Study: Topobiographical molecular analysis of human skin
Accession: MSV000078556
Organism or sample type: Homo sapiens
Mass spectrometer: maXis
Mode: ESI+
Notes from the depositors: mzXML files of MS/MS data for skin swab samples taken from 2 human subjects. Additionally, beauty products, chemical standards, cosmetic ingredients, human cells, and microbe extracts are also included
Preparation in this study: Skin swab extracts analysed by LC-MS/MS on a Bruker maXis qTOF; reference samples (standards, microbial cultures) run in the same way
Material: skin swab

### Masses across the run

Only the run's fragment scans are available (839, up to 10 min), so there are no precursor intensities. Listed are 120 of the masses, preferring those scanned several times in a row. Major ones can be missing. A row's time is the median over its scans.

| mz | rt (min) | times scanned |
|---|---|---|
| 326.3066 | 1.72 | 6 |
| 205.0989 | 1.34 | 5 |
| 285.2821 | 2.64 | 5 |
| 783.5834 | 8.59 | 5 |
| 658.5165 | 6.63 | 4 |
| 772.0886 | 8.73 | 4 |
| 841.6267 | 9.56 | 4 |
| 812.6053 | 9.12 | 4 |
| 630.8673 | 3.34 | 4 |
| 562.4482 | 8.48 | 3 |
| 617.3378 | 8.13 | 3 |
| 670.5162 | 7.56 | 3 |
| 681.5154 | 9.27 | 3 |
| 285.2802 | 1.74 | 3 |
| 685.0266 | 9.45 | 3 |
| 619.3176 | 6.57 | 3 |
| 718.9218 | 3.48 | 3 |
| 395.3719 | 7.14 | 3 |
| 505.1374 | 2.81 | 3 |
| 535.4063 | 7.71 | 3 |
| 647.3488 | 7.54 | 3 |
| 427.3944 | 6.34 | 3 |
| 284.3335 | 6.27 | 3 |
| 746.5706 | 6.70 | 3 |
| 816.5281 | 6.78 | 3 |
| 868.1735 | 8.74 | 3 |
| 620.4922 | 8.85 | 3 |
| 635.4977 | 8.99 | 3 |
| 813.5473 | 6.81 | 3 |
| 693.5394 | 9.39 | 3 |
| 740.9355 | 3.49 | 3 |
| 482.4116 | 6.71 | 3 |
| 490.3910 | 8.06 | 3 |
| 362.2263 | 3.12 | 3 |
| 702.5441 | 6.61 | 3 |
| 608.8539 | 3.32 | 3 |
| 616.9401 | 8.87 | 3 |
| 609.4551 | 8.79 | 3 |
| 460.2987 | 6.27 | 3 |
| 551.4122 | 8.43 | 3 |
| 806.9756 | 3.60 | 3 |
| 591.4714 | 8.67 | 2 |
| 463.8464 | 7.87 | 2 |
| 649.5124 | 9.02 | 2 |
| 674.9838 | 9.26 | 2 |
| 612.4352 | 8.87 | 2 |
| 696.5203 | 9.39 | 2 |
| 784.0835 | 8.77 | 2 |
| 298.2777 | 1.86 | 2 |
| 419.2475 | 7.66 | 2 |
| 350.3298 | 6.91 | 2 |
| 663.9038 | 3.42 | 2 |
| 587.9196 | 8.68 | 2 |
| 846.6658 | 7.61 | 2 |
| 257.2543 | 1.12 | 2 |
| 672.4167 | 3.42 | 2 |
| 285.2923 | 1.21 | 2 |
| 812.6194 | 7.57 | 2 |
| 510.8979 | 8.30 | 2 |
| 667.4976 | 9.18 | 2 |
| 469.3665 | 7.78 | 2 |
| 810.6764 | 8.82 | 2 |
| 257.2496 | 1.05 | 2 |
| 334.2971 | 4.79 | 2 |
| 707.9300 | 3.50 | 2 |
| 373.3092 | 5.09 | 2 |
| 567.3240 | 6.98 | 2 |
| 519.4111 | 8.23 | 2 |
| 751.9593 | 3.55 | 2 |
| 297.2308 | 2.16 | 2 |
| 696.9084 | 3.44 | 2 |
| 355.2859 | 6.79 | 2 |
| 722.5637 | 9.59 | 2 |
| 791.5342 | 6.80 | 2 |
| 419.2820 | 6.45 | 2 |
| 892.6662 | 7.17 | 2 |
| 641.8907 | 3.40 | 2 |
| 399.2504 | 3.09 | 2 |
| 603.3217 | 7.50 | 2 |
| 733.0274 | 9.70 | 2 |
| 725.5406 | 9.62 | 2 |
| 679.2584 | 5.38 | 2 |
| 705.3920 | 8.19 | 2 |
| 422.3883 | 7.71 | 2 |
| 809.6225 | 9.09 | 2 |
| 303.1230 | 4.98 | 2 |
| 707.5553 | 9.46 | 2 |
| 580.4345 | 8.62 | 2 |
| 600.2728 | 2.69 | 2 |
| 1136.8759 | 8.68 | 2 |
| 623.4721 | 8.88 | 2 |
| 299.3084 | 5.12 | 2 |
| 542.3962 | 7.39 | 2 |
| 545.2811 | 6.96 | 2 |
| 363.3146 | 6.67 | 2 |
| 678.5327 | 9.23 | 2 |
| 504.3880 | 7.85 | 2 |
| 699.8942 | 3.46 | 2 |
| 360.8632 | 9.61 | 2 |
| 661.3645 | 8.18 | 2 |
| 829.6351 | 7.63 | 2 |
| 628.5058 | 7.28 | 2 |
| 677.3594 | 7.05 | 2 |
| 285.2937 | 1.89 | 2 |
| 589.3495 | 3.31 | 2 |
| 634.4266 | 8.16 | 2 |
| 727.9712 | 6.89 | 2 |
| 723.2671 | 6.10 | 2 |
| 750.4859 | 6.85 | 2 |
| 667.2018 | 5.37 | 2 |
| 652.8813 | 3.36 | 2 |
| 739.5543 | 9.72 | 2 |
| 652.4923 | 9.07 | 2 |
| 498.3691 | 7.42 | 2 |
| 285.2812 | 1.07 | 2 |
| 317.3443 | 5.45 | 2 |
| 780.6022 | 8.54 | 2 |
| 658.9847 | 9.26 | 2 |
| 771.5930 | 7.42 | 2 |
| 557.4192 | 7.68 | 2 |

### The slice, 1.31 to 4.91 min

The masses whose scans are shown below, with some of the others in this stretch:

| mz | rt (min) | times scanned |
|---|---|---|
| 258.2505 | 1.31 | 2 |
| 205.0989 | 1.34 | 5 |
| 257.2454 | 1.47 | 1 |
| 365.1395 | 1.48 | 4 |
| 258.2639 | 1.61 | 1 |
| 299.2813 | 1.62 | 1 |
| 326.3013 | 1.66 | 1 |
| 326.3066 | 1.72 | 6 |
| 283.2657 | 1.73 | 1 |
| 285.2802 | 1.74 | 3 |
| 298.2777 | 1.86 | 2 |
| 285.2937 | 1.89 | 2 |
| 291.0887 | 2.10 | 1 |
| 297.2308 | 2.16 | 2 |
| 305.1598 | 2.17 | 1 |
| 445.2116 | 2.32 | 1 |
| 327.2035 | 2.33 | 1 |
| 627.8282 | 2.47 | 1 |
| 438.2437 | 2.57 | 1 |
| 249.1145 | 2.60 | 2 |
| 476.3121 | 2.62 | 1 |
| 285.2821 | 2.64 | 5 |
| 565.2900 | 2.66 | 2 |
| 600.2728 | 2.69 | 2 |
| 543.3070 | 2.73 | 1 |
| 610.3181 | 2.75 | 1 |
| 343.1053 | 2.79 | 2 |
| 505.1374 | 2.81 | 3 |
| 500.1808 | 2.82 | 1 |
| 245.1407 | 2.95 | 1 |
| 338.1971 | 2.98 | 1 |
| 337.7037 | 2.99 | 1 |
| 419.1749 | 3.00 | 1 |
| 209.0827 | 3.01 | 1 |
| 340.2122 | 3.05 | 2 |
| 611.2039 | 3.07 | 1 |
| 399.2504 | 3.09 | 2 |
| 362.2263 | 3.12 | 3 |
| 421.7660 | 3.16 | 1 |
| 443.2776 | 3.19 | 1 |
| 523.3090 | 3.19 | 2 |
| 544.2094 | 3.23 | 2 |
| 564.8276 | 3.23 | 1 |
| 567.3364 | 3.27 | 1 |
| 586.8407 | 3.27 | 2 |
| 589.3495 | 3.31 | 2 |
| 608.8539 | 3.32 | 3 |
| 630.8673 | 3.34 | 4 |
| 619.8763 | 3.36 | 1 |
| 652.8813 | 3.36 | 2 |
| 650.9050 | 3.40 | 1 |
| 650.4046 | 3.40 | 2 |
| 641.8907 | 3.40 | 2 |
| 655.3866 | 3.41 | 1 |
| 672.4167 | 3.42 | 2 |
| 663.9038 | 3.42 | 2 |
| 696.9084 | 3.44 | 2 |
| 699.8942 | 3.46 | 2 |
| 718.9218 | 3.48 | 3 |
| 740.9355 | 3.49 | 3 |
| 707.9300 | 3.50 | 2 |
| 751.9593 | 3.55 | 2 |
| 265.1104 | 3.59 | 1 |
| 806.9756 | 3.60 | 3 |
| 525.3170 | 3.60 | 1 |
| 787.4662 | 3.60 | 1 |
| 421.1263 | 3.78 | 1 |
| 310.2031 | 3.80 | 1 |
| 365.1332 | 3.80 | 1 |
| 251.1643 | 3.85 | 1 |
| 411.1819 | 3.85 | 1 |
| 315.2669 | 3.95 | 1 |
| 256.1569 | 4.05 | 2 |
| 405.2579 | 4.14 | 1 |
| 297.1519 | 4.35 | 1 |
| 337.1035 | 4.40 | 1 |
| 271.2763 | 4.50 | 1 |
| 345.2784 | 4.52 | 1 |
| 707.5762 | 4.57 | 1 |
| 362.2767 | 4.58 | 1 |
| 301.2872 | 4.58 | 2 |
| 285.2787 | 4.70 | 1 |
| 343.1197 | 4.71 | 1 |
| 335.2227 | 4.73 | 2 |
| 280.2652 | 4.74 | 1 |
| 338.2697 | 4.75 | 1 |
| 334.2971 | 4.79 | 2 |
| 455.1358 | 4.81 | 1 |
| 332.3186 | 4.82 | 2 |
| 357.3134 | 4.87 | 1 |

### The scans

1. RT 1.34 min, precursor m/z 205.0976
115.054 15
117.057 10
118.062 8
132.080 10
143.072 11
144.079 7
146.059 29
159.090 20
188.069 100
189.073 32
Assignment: Precursor loses NH3 to 188.069. Fragment formulas: 188.069 C11H10NO2+, 159.090 C10H11N2+, 146.059 C9H8NO+, 144.079 C10H10N+, 132.080 C9H10N+, 115.054 C9H7+. Likely Tryptophan, NC(Cc1c[nH]c2ccccc12)C(=O)O (C11H12N2O2, [M+H]+). Likely class: Indoles and derivatives.
Structure candidates for C11H12N2O2 [M+H]+, most likely first: Tryptophan, NC(Cc1c[nH]c2ccccc12)C(=O)O (80%); other (20%)

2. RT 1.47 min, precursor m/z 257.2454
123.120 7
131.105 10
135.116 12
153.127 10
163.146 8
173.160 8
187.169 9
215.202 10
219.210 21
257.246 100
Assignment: Assigned product ions: 187.169 C11H23O2+, 135.116 C10H15+, 131.105 C7H15O2+. Best ion formula, uncertain: C16H33O2+.

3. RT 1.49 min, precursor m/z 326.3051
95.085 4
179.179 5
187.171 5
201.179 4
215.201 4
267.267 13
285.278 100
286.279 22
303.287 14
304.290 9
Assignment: Best ion formula, uncertain: C20H40NO2+. This scan alone may not settle the call.

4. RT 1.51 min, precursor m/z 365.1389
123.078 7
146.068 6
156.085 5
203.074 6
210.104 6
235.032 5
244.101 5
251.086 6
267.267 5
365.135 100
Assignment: Best ion formula, uncertain: C20H22NaO5+. Another ion of the same compound would help confirm this.

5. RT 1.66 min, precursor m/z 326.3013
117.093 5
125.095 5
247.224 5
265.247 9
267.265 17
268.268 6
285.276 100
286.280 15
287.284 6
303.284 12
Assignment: Best ion formula, uncertain: C20H40NO2+. This scan alone may not settle the call.

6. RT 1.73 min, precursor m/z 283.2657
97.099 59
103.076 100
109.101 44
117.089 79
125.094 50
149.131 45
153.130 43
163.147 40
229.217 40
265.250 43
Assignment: Assigned product ions: 265.250 C18H33O+, 149.131 C11H17+, 125.094 C8H13O+, 117.089 C6H13O2+, 109.101 C8H13+, 103.076 C5H11O2+. Best ion formula, uncertain: C18H35O2+. Much of the strong signal is not assigned to this ion.

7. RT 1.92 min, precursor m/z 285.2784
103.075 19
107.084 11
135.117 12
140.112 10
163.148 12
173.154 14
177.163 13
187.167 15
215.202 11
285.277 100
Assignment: Fragments: 187.167 C11H23O2+, 173.154 C10H21O2+, 135.117 C10H15+, 103.075 C5H11O2+. Best ion formula, uncertain: C18H37O2+.

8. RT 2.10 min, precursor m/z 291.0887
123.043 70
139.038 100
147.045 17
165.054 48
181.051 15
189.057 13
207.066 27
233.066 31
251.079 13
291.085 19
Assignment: Fragment formulas: 165.054 C9H9O3+, 139.038 C7H7O3+, 123.043 C7H7O2+. Tentatively epicatechin, Oc1cc(O)c2c(c1)OC(c1ccc(O)c(O)c1)C(O)C2 or a related isomer (C15H14O6, [M+H]+). Likely class: Flavonoids.
Structure candidates for C15H14O6 [M+H]+, most likely first: epicatechin, Oc1cc(O)c2c(c1)OC(c1ccc(O)c(O)c1)C(O)C2 (29%); Robinetinidol, Oc1ccc2c(c1)OC(c1cc(O)c(O)c(O)c1)C(O)C2 (5%); other (66%)

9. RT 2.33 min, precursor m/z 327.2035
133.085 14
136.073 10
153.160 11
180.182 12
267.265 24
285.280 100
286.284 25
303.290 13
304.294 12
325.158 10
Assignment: Best ion formula, uncertain: C14H31O8+. This scan alone may not settle the call. Much of the strong signal is not assigned to this ion.

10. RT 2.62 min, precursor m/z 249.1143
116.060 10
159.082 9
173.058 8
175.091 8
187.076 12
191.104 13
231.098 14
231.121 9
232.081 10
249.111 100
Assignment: Best ion formula, uncertain: C14H17O4+. This scan alone may not settle the call.

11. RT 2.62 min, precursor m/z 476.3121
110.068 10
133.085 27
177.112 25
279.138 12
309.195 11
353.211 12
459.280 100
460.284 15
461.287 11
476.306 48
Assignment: Precursor loses NH3 to 459.280. Peaks explained: 459.280 C26H39N2O5+, 353.211 C23H29O3+. Best ion formula, uncertain: C26H42N3O5+.

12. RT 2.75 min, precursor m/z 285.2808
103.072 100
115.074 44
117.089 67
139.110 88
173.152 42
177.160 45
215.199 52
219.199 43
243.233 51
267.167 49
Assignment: Precursor loses C3H6 to 243.233. Best ion formula, uncertain: C18H37O2+. This scan alone may not settle the call.

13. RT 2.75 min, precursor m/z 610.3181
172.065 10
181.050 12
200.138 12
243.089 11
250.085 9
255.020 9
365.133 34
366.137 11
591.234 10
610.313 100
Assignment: Best ion formula, uncertain: C38H44NO6+. Another ion of the same compound would help confirm this.

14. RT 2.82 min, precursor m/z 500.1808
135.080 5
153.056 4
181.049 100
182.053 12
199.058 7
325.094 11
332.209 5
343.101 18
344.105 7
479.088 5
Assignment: Likely formula C22H26O12 ([M+NH4]+, ion C22H30NO12+). This scan alone may not settle the call.
Structure candidates for C22H26O12 [M+NH4]+, most likely first: 4-Hydroxy-2-methoxyphenol 1-O-(6-O-syringoyl)glucoside, COc1cc(O)ccc1OC1OC(COC(=O)c2cc(OC)c(O)c(OC)c2)C(O)C(O)C1O (30%); COc1cc(OC2OC(COC(=O)c3cc(OC)c(O)c(OC)c3)C(O)C(O)C2O)ccc1O (11%); COc1ccc(OC2OC(COC(=O)c3cc(OC)c(O)c(OC)c3)C(O)C(O)C2O)c(O)c1 (7%); other (52%)

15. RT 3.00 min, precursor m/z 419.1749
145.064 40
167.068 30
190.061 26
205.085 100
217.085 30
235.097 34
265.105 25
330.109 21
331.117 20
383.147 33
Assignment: Reads as metal adduct ion.

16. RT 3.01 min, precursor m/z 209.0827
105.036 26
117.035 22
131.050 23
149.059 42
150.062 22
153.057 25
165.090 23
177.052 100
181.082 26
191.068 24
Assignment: Peaks explained: 191.068 C11H11O3+, 177.052 C10H9O3+, 149.059 C9H9O2+, 131.050 C9H7O+. Best ion formula, uncertain: C11H13O4+.
Structure candidates for C11H12O4 [M+H]+, most likely first: Methyl ferulate, COC(=O)C=Cc1ccc(O)c(OC)c1 (10%); Sinapaldehyde, COc1cc(C=CC=O)cc(OC)c1O (6%); other (84%)

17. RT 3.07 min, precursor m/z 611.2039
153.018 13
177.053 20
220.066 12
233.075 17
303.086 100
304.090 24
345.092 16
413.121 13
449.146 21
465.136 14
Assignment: Precursor loses C6H10O5 to 449.146. Peaks explained: 465.136 C22H25O11+, 413.121 C22H21O8+, 345.092 C18H17O7+, 303.086 C16H15O6+, 177.053 C10H9O3+, 153.018 C7H5O4+. Tentatively Neohesperidin, COc1ccc(C2CC(=O)c3c(O)cc(OC4OC(CO)C(O)C(O)C4OC4OC(C)C(O)C(O)C4O)cc3O2)cc1O or a related isomer (C28H34O15, [M+H]+).

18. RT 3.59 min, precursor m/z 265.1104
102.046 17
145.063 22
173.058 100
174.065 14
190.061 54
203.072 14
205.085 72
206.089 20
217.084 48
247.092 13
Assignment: Reads as metal adduct ion.

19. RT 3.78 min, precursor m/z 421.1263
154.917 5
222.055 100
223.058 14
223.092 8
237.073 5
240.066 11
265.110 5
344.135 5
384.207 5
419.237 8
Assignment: Best ion formula, uncertain: C18H26N2NaO4S2+. This scan alone may not settle the call.

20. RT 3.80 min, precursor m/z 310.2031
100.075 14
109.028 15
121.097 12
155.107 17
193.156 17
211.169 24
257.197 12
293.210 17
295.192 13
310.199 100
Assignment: Best ion formula, uncertain: C17H28NO4+. This scan alone may not settle the call.

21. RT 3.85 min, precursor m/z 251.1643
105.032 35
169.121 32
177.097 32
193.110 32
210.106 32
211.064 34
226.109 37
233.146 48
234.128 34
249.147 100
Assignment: Best ion formula, uncertain: C15H23O3+. This scan alone may not settle the call.

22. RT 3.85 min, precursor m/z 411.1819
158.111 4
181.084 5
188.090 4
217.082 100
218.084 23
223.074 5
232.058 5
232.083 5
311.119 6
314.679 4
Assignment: Best ion formula, uncertain: C22H28NaO6+.

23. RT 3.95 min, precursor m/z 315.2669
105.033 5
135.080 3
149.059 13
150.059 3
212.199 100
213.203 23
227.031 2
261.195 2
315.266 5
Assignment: Assigned product ions: 212.199 C13H26NO+, 149.059 C9H9O2+, 105.033 C7H5O+. Tentatively 2-[3-(decanoylamino)propyl-dimethylazaniumyl]acetate, CCCCCCCCCC(=O)NCCC[N+](C)(C)CC(=O)[O-] (C17H34N2O3, [M+H]+).
Structure candidates for C17H34N2O3 [M+H]+, most likely first: 2-[3-(decanoylamino)propyl-dimethylazaniumyl]acetate, CCCCCCCCCC(=O)NCCC[N+](C)(C)CC(=O)[O-] (52%); other (48%)

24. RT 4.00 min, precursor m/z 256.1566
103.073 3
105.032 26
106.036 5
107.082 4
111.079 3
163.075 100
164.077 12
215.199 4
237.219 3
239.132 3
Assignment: Likely formula C13H18O4 ([M+NH4]+, ion C13H22NO4+). This scan alone may not settle the call.

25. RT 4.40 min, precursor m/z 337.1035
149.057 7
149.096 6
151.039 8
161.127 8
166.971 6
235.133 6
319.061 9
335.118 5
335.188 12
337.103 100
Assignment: Best ion formula, uncertain: C18H18NaO5+. Another ion of the same compound would help confirm this.

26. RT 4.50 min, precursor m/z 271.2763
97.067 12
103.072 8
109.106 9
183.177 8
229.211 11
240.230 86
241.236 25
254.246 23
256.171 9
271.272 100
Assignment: Fragments: 254.246 C16H32NO+, 240.230 C15H30NO+. Tentatively putrescine-C12:0, CCCCCCCCCCCC(=O)NCCCCN or a related isomer (C16H34N2O, [M+H]+).

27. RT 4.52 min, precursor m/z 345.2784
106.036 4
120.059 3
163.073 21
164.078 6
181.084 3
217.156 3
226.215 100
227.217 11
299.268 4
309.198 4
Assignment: Fragments: 226.215 C14H28NO+, 163.073 C10H11O2+. [M+H]+ of C18H36N2O4; probably CCCCCCCCCCCC(=O)NCCN(CCO)CC(=O)O or a near isomer.

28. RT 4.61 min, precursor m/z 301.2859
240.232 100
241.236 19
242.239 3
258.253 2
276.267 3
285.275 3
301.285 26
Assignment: Likely formula C17H36N2O2 ([M+H]+, ion C17H37N2O2+). This scan alone may not settle the call.
Structure candidates for C17H36N2O2 [M+H]+, most likely first: lauramidopropyl dimethylamine oxide, CCCCCCCCCCCC(=O)NCCC[N+](C)(C)[O-] (40%); other (60%)

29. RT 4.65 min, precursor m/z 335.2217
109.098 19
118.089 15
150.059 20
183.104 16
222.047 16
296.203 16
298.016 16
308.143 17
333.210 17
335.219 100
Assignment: Best ion formula, uncertain: C20H31O4+. This scan alone may not settle the call. Much of the strong signal is not assigned to this ion.

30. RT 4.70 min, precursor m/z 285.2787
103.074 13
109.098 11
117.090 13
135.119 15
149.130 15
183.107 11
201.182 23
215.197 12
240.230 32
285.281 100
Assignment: Best ion formula, uncertain: C18H37O2+. This scan alone may not settle the call.

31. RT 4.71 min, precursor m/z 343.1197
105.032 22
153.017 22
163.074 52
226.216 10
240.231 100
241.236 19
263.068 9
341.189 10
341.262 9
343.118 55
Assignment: Composition C19H19O6+; not identified further. This scan alone may not settle the call.

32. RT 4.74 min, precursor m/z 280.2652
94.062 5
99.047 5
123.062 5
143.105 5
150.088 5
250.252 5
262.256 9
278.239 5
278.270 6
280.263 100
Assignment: Precursor loses H2O to 262.256, CH2O to 250.252. Best ion formula, uncertain: C18H34NO+. This scan alone may not settle the call.

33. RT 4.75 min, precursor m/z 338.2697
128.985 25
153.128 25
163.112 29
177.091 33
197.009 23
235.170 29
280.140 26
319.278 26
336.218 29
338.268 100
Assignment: Assigned ions: 235.170 C15H23O2+, 177.091 C11H13O2+, 163.112 C11H15O+, 153.128 C10H17O+. Best ion formula, uncertain: C20H36NO3+.

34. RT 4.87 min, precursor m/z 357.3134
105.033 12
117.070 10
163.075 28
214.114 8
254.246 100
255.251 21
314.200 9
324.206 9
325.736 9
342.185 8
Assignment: Tentatively carboxymethyl-dimethyl-[3-(tridecanoylamino)propyl]azanium, CCCCCCCCCCCCC(=O)NCCC[N+](C)(C)CC(=O)[O-] or a related isomer (C20H40N2O3, [M+H]+). This scan alone may not settle the call.

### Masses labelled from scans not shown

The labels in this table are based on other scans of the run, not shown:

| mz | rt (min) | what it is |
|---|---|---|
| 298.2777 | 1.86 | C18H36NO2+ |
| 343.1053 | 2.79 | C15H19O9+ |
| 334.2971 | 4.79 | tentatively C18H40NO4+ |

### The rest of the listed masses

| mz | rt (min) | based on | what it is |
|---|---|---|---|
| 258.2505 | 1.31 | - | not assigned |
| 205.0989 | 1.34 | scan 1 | likely Tryptophan, C11H12N2O2 [M+H]+ |
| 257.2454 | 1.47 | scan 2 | tentatively C16H33O2+ |
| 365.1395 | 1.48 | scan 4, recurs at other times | tentatively C20H22NaO5+ (perhaps background, or a peak's tail) |
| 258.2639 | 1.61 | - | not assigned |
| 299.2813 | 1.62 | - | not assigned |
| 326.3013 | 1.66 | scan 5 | tentatively C20H40NO2+ |
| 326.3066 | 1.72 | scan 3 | tentatively C20H40NO2+ |
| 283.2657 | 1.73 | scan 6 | tentatively C18H35O2+ (the spectrum may be mixed) |
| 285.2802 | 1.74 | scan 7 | tentatively C18H37O2+ |
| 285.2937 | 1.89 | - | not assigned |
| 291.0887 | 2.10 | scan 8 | tentatively epicatechin or an isomer, C15H14O6 [M+H]+ |
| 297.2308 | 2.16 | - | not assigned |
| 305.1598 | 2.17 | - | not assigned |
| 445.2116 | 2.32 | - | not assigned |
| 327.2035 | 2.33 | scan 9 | tentatively C14H31O8+ (the spectrum may be mixed) |
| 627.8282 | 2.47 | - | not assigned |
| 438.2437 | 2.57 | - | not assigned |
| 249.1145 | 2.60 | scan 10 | tentatively C14H17O4+ |
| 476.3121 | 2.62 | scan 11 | tentatively C26H42N3O5+ |
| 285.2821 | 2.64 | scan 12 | tentatively C18H37O2+ |
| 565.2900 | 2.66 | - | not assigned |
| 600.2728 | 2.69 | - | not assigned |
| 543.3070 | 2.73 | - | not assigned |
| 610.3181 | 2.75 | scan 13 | tentatively C38H44NO6+ |
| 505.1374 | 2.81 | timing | probably [M+Na]+ of the molecule that gives 500.1808 (C22H26O12) |
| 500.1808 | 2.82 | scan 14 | probably C22H26O12 [M+NH4]+ |
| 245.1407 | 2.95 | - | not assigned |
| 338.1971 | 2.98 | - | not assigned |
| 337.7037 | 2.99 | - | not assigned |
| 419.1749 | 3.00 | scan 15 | probably a metal adduct ion |
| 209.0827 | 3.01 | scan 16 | tentatively C11H13O4+ |
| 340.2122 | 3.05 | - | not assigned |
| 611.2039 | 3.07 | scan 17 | tentatively Neohesperidin or an isomer, C28H34O15 [M+H]+ |
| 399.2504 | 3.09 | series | probably an ethoxylated polymer, in a series 44.026 Da apart in neutral mass |
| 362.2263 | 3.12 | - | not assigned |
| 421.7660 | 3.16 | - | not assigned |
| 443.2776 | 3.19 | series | probably an ethoxylated polymer, in a series 44.026 Da apart in neutral mass |
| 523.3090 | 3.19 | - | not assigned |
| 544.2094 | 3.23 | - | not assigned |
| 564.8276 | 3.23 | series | probably an ethoxylated polymer, in a series 44.026 Da apart in neutral mass |
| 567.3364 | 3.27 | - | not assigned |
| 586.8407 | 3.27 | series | probably an ethoxylated polymer, in a series 44.026 Da apart in neutral mass |
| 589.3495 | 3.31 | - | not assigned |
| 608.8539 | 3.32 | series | probably an ethoxylated polymer, in a series 44.026 Da apart in neutral mass |
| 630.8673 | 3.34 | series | probably an ethoxylated polymer, in a series 44.026 Da apart in neutral mass |
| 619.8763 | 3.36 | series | probably an ethoxylated polymer, in a series 44.026 Da apart in neutral mass |
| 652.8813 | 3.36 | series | probably an ethoxylated polymer, in a series 44.026 Da apart in neutral mass |
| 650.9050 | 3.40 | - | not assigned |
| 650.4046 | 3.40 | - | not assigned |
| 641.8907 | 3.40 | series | probably an ethoxylated polymer, in a series 44.026 Da apart in neutral mass |
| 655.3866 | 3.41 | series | probably an ethoxylated polymer, in a series 44.026 Da apart in neutral mass |
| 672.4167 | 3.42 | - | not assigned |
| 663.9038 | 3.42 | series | probably an ethoxylated polymer, in a series 44.026 Da apart in neutral mass |
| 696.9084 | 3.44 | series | probably an ethoxylated polymer, in a series 44.026 Da apart in neutral mass |
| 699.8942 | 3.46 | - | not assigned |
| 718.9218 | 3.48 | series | probably an ethoxylated polymer, in a series 44.026 Da apart in neutral mass |
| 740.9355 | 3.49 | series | probably an ethoxylated polymer, in a series 44.026 Da apart in neutral mass |
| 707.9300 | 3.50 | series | probably an ethoxylated polymer, in a series 44.026 Da apart in neutral mass |
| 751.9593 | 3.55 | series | probably an ethoxylated polymer, in a series 44.026 Da apart in neutral mass |
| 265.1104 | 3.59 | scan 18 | probably a metal adduct ion |
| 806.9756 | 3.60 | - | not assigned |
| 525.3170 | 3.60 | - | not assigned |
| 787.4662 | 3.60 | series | probably an ethoxylated polymer, in a series 44.026 Da apart in neutral mass |
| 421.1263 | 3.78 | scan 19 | tentatively C18H26N2NaO4S2+ |
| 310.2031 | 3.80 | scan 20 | tentatively C17H28NO4+ |
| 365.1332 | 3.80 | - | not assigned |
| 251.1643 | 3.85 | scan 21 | tentatively C15H23O3+ |
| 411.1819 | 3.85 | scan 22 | tentatively C22H28NaO6+ |
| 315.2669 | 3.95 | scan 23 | tentatively 2-[3-(decanoylamino)propyl-dimethylazaniumyl]acetate, C17H34N2O3 [M+H]+, usually a lab contaminant |
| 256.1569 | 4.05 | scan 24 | probably C13H18O4 [M+NH4]+ |
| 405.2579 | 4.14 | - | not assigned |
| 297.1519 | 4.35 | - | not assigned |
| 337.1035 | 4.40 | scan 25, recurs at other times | tentatively C18H18NaO5+ (perhaps background, or a peak's tail) |
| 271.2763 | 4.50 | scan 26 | tentatively putrescine-C12:0 or an isomer, C16H34N2O [M+H]+ |
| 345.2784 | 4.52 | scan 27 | likely CCCCCCCCCCCC(=O)NCCN(CCO)CC(=O)O or an isomer, C18H36N2O4 [M+H]+, usually a lab contaminant |
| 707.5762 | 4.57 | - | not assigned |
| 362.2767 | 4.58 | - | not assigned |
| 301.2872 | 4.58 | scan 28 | probably C17H36N2O2 [M+H]+ |
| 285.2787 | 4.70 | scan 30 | tentatively C18H37O2+ |
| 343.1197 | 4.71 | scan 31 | probably C19H19O6+ |
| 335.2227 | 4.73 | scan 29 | tentatively C20H31O4+ (the spectrum may be mixed) |
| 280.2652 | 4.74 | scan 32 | tentatively C18H34NO+ |
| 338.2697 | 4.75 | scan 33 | tentatively C20H36NO3+ |
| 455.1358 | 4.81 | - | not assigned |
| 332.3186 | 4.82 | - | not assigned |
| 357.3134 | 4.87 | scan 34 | tentatively carboxymethyl-dimethyl-[3-(tridecanoylamino)propyl]azanium or an isomer, C20H40N2O3 [M+H]+, usually a lab contaminant |

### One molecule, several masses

- At 2.82 min, 2 masses probably come from one molecule, C22H26O12: 500.1808 [M+NH4]+ and 505.1374 [M+Na]+.